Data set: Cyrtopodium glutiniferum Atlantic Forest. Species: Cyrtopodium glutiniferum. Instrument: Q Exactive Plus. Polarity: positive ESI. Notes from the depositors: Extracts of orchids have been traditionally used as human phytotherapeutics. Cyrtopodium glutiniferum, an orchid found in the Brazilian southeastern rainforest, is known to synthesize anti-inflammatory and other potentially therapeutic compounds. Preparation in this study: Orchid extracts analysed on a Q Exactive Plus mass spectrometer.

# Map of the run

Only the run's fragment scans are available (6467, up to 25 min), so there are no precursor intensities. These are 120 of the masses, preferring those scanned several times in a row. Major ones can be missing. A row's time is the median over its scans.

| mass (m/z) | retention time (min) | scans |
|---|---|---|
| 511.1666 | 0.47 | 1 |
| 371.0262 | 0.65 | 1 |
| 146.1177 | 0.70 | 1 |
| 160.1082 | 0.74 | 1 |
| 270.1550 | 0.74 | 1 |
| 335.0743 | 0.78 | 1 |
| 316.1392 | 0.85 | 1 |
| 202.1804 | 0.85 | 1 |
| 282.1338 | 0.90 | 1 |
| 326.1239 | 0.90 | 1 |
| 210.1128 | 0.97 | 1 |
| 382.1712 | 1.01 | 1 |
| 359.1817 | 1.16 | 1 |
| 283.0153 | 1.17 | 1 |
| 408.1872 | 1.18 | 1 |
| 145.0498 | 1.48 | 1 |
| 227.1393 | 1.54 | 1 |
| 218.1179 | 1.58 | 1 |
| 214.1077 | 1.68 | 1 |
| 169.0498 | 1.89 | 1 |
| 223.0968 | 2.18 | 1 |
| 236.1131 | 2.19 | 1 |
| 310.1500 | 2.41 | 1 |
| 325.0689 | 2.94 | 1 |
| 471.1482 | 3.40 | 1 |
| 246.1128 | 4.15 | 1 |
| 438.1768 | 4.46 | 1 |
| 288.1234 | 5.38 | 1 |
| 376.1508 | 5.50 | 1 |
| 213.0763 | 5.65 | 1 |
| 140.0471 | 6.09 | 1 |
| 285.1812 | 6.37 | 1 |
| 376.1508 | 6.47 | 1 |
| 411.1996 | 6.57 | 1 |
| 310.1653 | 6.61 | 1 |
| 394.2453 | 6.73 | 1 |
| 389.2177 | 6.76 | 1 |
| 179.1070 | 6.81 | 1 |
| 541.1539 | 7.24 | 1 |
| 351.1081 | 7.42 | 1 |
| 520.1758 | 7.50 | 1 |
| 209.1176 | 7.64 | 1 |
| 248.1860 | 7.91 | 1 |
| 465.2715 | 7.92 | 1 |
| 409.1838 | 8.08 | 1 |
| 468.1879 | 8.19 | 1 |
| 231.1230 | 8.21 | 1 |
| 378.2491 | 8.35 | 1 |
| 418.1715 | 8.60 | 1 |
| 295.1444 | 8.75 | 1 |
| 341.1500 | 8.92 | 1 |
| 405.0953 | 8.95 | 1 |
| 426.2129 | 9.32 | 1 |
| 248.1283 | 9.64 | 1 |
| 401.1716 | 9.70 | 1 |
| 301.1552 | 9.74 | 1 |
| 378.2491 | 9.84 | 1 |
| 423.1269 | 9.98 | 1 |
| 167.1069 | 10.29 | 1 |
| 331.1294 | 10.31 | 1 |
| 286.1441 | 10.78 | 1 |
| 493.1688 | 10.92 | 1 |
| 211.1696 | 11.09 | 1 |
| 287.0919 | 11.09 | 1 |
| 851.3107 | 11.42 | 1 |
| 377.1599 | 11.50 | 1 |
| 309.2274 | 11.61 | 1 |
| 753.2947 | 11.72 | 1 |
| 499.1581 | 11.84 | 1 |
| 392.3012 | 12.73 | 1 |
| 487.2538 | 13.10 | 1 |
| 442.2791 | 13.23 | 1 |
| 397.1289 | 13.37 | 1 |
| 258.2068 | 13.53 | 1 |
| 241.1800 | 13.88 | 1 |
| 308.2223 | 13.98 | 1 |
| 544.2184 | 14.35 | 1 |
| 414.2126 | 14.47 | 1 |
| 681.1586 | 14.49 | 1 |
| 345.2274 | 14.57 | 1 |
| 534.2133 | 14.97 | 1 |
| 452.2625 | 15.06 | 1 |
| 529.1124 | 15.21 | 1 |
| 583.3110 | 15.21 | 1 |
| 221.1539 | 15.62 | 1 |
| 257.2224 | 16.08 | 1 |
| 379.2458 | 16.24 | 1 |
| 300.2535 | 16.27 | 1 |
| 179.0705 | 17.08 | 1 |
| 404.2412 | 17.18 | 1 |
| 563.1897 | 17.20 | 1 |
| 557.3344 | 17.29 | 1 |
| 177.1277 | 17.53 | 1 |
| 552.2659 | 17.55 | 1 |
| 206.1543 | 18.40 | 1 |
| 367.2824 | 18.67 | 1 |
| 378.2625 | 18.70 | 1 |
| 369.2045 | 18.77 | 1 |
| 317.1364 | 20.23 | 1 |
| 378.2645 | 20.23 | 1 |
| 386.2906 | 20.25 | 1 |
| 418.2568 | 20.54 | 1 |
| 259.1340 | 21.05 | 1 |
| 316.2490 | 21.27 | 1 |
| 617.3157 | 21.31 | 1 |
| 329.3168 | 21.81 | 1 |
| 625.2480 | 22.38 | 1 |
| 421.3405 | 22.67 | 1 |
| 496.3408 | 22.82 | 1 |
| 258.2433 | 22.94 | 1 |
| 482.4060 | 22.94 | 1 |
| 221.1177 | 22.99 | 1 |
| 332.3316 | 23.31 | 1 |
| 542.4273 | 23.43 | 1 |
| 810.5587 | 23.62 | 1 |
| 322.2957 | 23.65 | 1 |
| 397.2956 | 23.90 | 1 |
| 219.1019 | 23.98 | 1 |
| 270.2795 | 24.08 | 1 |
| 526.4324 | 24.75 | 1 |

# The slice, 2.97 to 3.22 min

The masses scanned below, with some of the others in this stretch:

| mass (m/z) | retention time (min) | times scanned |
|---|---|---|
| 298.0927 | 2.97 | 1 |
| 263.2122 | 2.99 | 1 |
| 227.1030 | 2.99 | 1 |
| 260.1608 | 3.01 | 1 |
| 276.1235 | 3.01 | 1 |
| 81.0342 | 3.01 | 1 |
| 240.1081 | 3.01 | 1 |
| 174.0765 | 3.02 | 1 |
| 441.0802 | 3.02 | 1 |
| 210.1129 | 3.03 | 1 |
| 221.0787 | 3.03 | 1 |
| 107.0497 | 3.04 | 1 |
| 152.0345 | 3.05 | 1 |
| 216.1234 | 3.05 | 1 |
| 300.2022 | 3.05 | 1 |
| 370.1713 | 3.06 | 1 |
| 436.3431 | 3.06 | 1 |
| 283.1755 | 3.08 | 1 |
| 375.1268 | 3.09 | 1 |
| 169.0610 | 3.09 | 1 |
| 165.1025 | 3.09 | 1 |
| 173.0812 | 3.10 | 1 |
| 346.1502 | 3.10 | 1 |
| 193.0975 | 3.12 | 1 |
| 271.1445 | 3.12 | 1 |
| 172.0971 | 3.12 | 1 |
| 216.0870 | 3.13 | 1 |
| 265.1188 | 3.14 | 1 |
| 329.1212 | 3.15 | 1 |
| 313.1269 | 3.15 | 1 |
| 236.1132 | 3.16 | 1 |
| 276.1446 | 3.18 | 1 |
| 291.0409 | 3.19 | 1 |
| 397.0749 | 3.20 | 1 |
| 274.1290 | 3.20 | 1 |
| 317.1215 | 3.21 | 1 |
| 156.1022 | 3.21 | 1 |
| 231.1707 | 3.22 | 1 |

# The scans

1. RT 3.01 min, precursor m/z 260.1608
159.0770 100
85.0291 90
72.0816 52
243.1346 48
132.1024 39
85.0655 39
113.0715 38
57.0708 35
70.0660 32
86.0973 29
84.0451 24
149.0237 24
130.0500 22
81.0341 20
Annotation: Ion C11H22N3O4+, likely [M+H]+ of C11H21N3O4; structure open. Class: Carboxylic acids and derivatives.
Peak assignments:
57.0708 C4H9+
70.0660 C4H8N+
72.0816 C4H10N+
81.0341 C5H5O+
84.0451 C4H6NO+
85.0291 C4H5O2+
85.0655 C5H9O+
86.0973 C5H12N+
113.0715 C5H9N2O+
130.0500 C5H8NO3+
132.1024 C6H14NO2+
159.0770 C6H11N2O3+
243.1346 C11H19N2O4+ loss of NH3

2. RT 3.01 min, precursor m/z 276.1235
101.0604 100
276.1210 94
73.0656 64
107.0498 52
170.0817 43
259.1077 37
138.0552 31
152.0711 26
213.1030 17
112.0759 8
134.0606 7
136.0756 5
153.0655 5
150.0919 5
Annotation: Low-mass fragments fit 170.0817 C8H12NO3+, 152.0711 C8H10NO2+, 138.0552 C7H8NO2+, 112.0759 C6H10NO+, 107.0498 C7H7O+, 101.0604 C5H9O2+.

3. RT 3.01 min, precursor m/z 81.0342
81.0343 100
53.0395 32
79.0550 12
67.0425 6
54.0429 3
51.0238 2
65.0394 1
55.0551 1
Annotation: Best ion formula, uncertain: C5H5O+.
Peak assignments:
51.0238 C4H3+ loss of CH2O
53.0395 C4H5+ loss of CO
81.0343 precursor

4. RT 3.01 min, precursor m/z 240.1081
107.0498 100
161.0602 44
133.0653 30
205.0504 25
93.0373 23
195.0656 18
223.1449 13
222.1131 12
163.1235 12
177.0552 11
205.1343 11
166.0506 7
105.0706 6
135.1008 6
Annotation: Unassigned.

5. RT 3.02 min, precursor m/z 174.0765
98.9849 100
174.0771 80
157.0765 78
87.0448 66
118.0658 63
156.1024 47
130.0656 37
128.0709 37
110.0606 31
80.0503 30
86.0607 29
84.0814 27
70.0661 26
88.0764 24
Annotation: The ion is C7H12NO4+.
Peak assignments:
70.0661 C4H8N+
80.0503 C5H6N+ loss of C2H6O4
84.0814 C5H10N+ loss of C2H2O4
86.0607 C4H8NO+ loss of C3H4O3
87.0448 C4H7O2+ loss of C3H5NO2
88.0764 C4H10NO+ loss of C3H2O3
110.0606 C6H8NO+ loss of CH2O2 + H2O
128.0709 C6H10NO2+ loss of CH2O2
174.0771 precursor

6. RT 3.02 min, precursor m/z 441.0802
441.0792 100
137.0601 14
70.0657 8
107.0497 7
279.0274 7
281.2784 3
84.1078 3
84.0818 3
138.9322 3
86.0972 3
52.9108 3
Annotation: Precursor loses C6H10O5 to 279.0274. Low-mass fragments fit 107.0497 C7H7O+, 86.0972 C5H12N+, 70.0657 C4H8N+. Possible markers: 86.0972 (leucine or isoleucine immonium), 70.0657 (proline immonium).

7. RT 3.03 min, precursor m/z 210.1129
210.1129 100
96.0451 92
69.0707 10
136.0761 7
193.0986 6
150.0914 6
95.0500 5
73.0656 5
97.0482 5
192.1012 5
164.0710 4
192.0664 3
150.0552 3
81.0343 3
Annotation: Best ion formula, uncertain: C11H16NO3+.
Peak assignments:
69.0707 C5H9+
73.0656 C4H9O+
95.0500 C6H7O+
96.0451 C5H6NO+
136.0761 C8H10NO+ loss of C3H6O2
150.0914 C9H12NO+ loss of C2H4O2
164.0710 C9H10NO2+ loss of C2H6O
210.1129 precursor

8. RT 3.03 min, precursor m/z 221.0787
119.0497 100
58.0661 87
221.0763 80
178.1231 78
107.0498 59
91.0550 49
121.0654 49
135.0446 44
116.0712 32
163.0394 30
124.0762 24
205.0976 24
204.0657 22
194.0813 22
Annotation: Low-mass fragments fit 121.0654 C8H9O+, 116.0712 C5H10NO2+, 107.0498 C7H7O+, 91.0550 C7H7+. Possible markers: 91.0550 (benzyl or tropylium).

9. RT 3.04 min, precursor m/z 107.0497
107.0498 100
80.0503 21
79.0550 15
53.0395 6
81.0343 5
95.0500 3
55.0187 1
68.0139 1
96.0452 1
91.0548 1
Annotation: The ion is C7H7O+.
Peak assignments:
53.0395 C4H5+ loss of C3H2O
55.0187 C3H3O+ loss of C4H4
79.0550 C6H7+ loss of CO
81.0343 C5H5O+ loss of C2H2
107.0498 precursor

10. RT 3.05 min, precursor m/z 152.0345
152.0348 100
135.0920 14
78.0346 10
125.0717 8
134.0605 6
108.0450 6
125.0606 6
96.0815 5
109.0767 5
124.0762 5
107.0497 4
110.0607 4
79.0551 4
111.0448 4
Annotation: The ion is C7H6NO3+. This ion alone may not settle the call.

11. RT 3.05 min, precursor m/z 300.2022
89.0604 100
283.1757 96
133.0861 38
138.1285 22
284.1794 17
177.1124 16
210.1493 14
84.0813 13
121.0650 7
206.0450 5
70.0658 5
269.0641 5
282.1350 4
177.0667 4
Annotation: The ion is C12H30NO7+. Class: Organooxygen compounds.
Peak assignments:
89.0604 C4H9O2+
121.0650 C8H9O+
133.0861 C6H13O3+
210.1493 C12H20NO2+
283.1757 C12H27O7+ loss of NH3

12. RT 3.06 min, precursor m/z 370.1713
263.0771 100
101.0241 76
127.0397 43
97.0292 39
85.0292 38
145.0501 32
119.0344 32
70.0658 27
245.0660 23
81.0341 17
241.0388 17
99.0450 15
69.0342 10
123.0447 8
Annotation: The ion is C14H28NO10+. Class: Saccharolipids.
Peak assignments:
69.0342 C4H5O+
81.0341 C5H5O+
85.0292 C4H5O2+
97.0292 C5H5O2+
99.0450 C5H7O2+
101.0241 C4H5O3+
119.0344 C4H7O4+
123.0447 C7H7O2+
127.0397 C6H7O3+
145.0501 C6H9O4+

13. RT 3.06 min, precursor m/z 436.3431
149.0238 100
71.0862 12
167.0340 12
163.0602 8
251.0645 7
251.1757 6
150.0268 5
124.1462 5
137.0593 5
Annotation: Ion C26H46NO4+, likely [M+NH4]+ of C26H42O4; structure open. Class: Benzene and substituted derivatives.
Peak assignments:
71.0862 C5H11+
149.0238 C8H5O3+
167.0340 C8H7O4+
Possible structures for C26H42O4 [M+NH4]+ (probability):
Dinonyl phthalate, CCCCCCCCCOC(=O)c1ccccc1C(=O)OCCCCCCCCC 0.11
Octyl decyl phthalate, CCCCCCCCCCOC(=O)c1ccccc1C(=O)OCCCCCCCC 0.05
1-O-heptyl 2-O-undecyl benzene-1,2-dicarboxylate, CCCCCCCCCCCOC(=O)c1ccccc1C(=O)OCCCCCCC 0.04
bis(2-ethylheptyl) benzene-1,2-dicarboxylate, CCCCCC(CC)COC(=O)c1ccccc1C(=O)OCC(CC)CCCCC 0.03
none of these 0.77

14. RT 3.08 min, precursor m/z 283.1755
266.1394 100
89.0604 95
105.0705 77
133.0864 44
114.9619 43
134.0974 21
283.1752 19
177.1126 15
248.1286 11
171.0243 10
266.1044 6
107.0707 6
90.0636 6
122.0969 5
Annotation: The ion is C12H27O7+.
Peak assignments:
89.0604 C4H9O2+
105.0705 C8H9+
107.0707 C4H11O3+
133.0864 C6H13O3+
177.1126 C8H17O4+
283.1752 precursor

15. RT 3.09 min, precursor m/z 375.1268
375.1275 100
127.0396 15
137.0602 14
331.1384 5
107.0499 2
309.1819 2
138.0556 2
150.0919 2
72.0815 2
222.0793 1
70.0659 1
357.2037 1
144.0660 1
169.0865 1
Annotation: Ion C14H24NaO10+, likely [M+Na]+ of C14H24O10; structure open. This ion alone may not settle the call.
Peak assignments:
107.0499 C7H7O+
127.0396 C6H7O3+
137.0602 C8H9O2+
169.0865 C9H13O3+
331.1384 C13H24NaO8+ loss of CO2
375.1275 precursor

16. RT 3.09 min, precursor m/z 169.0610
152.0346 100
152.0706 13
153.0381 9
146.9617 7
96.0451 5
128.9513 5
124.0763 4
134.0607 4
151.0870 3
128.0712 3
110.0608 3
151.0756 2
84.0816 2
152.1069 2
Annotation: The ion is C7H9N2O3+.
Peak assignments:
96.0451 C5H6NO+ loss of C2H3NO2
152.0346 C7H6NO3+ loss of NH3

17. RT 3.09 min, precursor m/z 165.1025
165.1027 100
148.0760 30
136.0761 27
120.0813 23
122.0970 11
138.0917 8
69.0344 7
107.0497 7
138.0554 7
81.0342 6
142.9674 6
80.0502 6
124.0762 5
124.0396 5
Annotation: The ion is C9H13N2O+.
Peak assignments:
69.0344 C4H5O+ loss of C5H8N2
80.0502 C5H6N+ loss of C4H7NO
81.0342 C5H5O+ loss of C4H8N2
107.0497 C7H7O+ loss of C2H6N2
120.0813 C8H10N+ loss of CH3NO
122.0970 C8H12N+ loss of HNCO
124.0762 C7H10NO+ loss of C2H3N
136.0761 C8H10NO+ loss of CH3N
138.0917 C8H12NO+ loss of HCN
148.0760 C9H10NO+ loss of NH3
165.1027 precursor

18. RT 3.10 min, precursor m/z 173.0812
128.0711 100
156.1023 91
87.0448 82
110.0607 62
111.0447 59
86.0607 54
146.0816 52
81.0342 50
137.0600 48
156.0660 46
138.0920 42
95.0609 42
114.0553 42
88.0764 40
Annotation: Possibly a dimer of the ion at 87.0448. Precursor loses 2 H2O to 137.0600. Low-mass fragments fit 138.0920 C8H12NO+, 128.0711 C6H10NO2+, 114.0553 C5H8NO2+, 111.0447 C6H7O2+, 110.0607 C6H8NO+, 95.0609 C5H7N2+, 87.0448 C4H7O2+, 81.0342 C5H5O+.

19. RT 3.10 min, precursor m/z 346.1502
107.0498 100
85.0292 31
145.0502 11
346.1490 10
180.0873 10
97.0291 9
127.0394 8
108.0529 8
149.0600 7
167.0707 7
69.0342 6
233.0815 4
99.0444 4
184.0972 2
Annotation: Tentatively O=C(O)CCc1ccc(OC2OC(CO)C(O)C(O)C2O)cc1 or a related isomer (C15H20O8, [M+NH4]+). Class: Organooxygen compounds.
Peak assignments:
69.0342 C4H5O+
85.0292 C4H5O2+
97.0291 C5H5O2+
107.0498 C7H7O+
127.0394 C6H7O3+
145.0502 C6H9O4+
149.0600 C9H9O2+
167.0707 C9H11O3+
180.0873 C6H14NO5+
233.0815 C13H13O4+
346.1490 precursor

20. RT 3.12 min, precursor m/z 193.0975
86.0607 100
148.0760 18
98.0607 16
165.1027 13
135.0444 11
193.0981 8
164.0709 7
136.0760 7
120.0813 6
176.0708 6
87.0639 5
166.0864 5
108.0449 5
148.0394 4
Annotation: The ion is C10H13N2O2+.
Peak assignments:
86.0607 C4H8NO+
98.0607 C5H8NO+ loss of C5H5NO
108.0449 C6H6NO+ loss of C4H7NO
120.0813 C8H10N+ loss of C2H3NO2
135.0444 C8H7O2+ loss of C2H6N2
136.0760 C8H10NO+ loss of C2H3NO
148.0394 C8H6NO2+ loss of C2H7N
148.0760 C9H10NO+ loss of CH3NO
164.0709 C9H10NO2+ loss of CH3N
165.1027 C9H13N2O+ loss of CO
166.0864 C9H12NO2+ loss of HCN
176.0708 C10H10NO2+ loss of NH3
193.0981 precursor

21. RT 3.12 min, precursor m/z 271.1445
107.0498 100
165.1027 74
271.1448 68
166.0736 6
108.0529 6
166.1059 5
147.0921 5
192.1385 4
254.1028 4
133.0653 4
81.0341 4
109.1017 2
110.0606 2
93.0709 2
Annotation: Ion C16H19N2O2+, likely [M+H]+ of C16H18N2O2; structure open.
Peak assignments:
107.0498 C7H7O+
147.0921 C9H11N2+
165.1027 C9H13N2O+
271.1448 precursor

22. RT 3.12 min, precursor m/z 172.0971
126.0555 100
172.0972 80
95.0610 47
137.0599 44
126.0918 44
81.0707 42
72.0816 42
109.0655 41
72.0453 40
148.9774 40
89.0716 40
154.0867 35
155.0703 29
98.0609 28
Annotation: The ion is C8H14NO3+.
Peak assignments:
72.0453 C3H6NO+
72.0816 C4H10N+
81.0707 C6H9+ loss of C2H5NO3
98.0609 C5H8NO+ loss of C3H6O2
109.0655 C7H9O+ loss of CH5NO2
126.0555 C6H8NO2+ loss of C2H6O
126.0918 C7H12NO+ loss of CH2O2
137.0599 C8H9O2+ loss of H2O + NH3
154.0867 C8H12NO2+ loss of H2O
155.0703 C8H11O3+ loss of NH3
172.0972 precursor

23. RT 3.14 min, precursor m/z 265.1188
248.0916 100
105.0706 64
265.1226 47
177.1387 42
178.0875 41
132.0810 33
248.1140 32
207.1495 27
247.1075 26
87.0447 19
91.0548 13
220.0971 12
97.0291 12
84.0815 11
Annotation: Ion C13H17N2O4+, likely [M+H]+ of C13H16N2O4; structure open.
Peak assignments:
84.0815 C5H10N+
87.0447 C4H7O2+
91.0548 C7H7+
97.0291 C5H5O2+
105.0706 C8H9+
132.0810 C9H10N+
177.1387 C11H17N2+ loss of C2O4
178.0875 C10H12NO2+ loss of C3H5NO2
220.0971 C12H14NO3+ loss of CH3NO
265.1226 precursor

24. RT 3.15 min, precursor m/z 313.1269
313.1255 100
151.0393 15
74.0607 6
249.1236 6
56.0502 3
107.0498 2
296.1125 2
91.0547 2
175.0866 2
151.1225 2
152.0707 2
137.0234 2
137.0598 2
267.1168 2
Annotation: Low-mass fragments fit 151.0393 C8H7O3+, 107.0498 C7H7O+, 91.0547 C7H7+, 74.0607 C3H8NO+.

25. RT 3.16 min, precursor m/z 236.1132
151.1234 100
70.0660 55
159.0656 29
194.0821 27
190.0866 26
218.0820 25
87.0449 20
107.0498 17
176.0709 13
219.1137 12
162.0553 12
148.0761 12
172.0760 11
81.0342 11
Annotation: Best ion formula, uncertain: C9H18NO6+.

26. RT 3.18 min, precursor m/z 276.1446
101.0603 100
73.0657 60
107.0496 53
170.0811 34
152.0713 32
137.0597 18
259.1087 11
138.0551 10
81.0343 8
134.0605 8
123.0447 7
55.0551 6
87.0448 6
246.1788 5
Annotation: Best ion formula, uncertain: C12H22NO6+.
Peak assignments:
55.0551 C4H7+
73.0657 C4H9O+
81.0343 C5H5O+
87.0448 C4H7O2+
101.0603 C5H9O2+
107.0496 C7H7O+
123.0447 C7H7O2+
134.0605 C8H8NO+
137.0597 C8H9O2+
138.0551 C7H8NO2+
170.0811 C8H12NO3+

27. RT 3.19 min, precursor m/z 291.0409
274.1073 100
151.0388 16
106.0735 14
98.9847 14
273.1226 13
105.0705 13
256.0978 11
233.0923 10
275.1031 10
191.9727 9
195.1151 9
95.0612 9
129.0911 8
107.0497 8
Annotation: Low-mass fragments fit 107.0497 C7H7O+, 105.0705 C8H9+, 95.0612 C5H7N2+.

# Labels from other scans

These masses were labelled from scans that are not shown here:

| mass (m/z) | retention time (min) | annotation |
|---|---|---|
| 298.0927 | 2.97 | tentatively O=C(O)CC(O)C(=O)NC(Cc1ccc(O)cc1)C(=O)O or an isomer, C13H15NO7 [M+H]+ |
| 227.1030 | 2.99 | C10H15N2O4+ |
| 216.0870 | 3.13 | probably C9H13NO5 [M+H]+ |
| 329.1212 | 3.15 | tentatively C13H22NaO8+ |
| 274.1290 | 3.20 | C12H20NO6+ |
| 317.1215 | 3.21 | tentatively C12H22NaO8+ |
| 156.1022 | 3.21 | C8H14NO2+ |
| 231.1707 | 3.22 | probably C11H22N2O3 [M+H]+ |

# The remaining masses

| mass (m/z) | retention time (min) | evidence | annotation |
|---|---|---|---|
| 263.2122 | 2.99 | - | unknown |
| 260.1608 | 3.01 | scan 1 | probably C11H21N3O4 [M+H]+ |
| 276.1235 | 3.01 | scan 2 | unknown |
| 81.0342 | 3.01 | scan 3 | tentatively C5H5O+ |
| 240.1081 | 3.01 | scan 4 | unknown |
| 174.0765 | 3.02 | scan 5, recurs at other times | C7H12NO4+ (perhaps background, or a peak's tail) |
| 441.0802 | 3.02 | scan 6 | unknown |
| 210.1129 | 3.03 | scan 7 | tentatively C11H16NO3+ |
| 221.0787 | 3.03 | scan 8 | unknown |
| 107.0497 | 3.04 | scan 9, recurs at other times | C7H7O+ (perhaps background, or a peak's tail) |
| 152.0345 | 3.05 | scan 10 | probably C7H6NO3+ |
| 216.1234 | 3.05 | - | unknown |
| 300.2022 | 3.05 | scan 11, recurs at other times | C12H30NO7+ (perhaps background, or a peak's tail) |
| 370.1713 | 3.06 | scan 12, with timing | probably [M+NH4]+ of the molecule that gives 375.1268 (C14H24O10) |
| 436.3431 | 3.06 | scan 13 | probably C26H42O4 [M+NH4]+ |
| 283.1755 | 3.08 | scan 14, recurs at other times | C12H27O7+ (perhaps background, or a peak's tail) |
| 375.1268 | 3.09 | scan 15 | probably C14H24O10 [M+Na]+ |
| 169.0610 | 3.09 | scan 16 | C7H9N2O3+ |
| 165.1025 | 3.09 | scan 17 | C9H13N2O+ |
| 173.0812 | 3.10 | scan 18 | unknown |
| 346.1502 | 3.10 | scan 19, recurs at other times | tentatively O=C(O)CCc1ccc(OC2OC(CO)C(O)C(O)C2O)cc1 or an isomer, C15H20O8 [M+NH4]+ (perhaps background, or a peak's tail) |
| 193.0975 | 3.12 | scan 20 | C10H13N2O2+ |
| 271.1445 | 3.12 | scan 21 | probably C16H18N2O2 [M+H]+ |
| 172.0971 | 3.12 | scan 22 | C8H14NO3+ |
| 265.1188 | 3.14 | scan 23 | probably C13H16N2O4 [M+H]+ |
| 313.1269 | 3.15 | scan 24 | unknown |
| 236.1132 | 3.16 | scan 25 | tentatively C9H18NO6+ |
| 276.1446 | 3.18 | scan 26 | tentatively C12H22NO6+ |
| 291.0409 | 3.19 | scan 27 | unknown |
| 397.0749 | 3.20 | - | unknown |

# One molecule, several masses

- At 3.09 min, 2 masses probably come from one molecule, C14H24O10: 375.1268 [M+Na]+ and 370.1713 [M+NH4]+.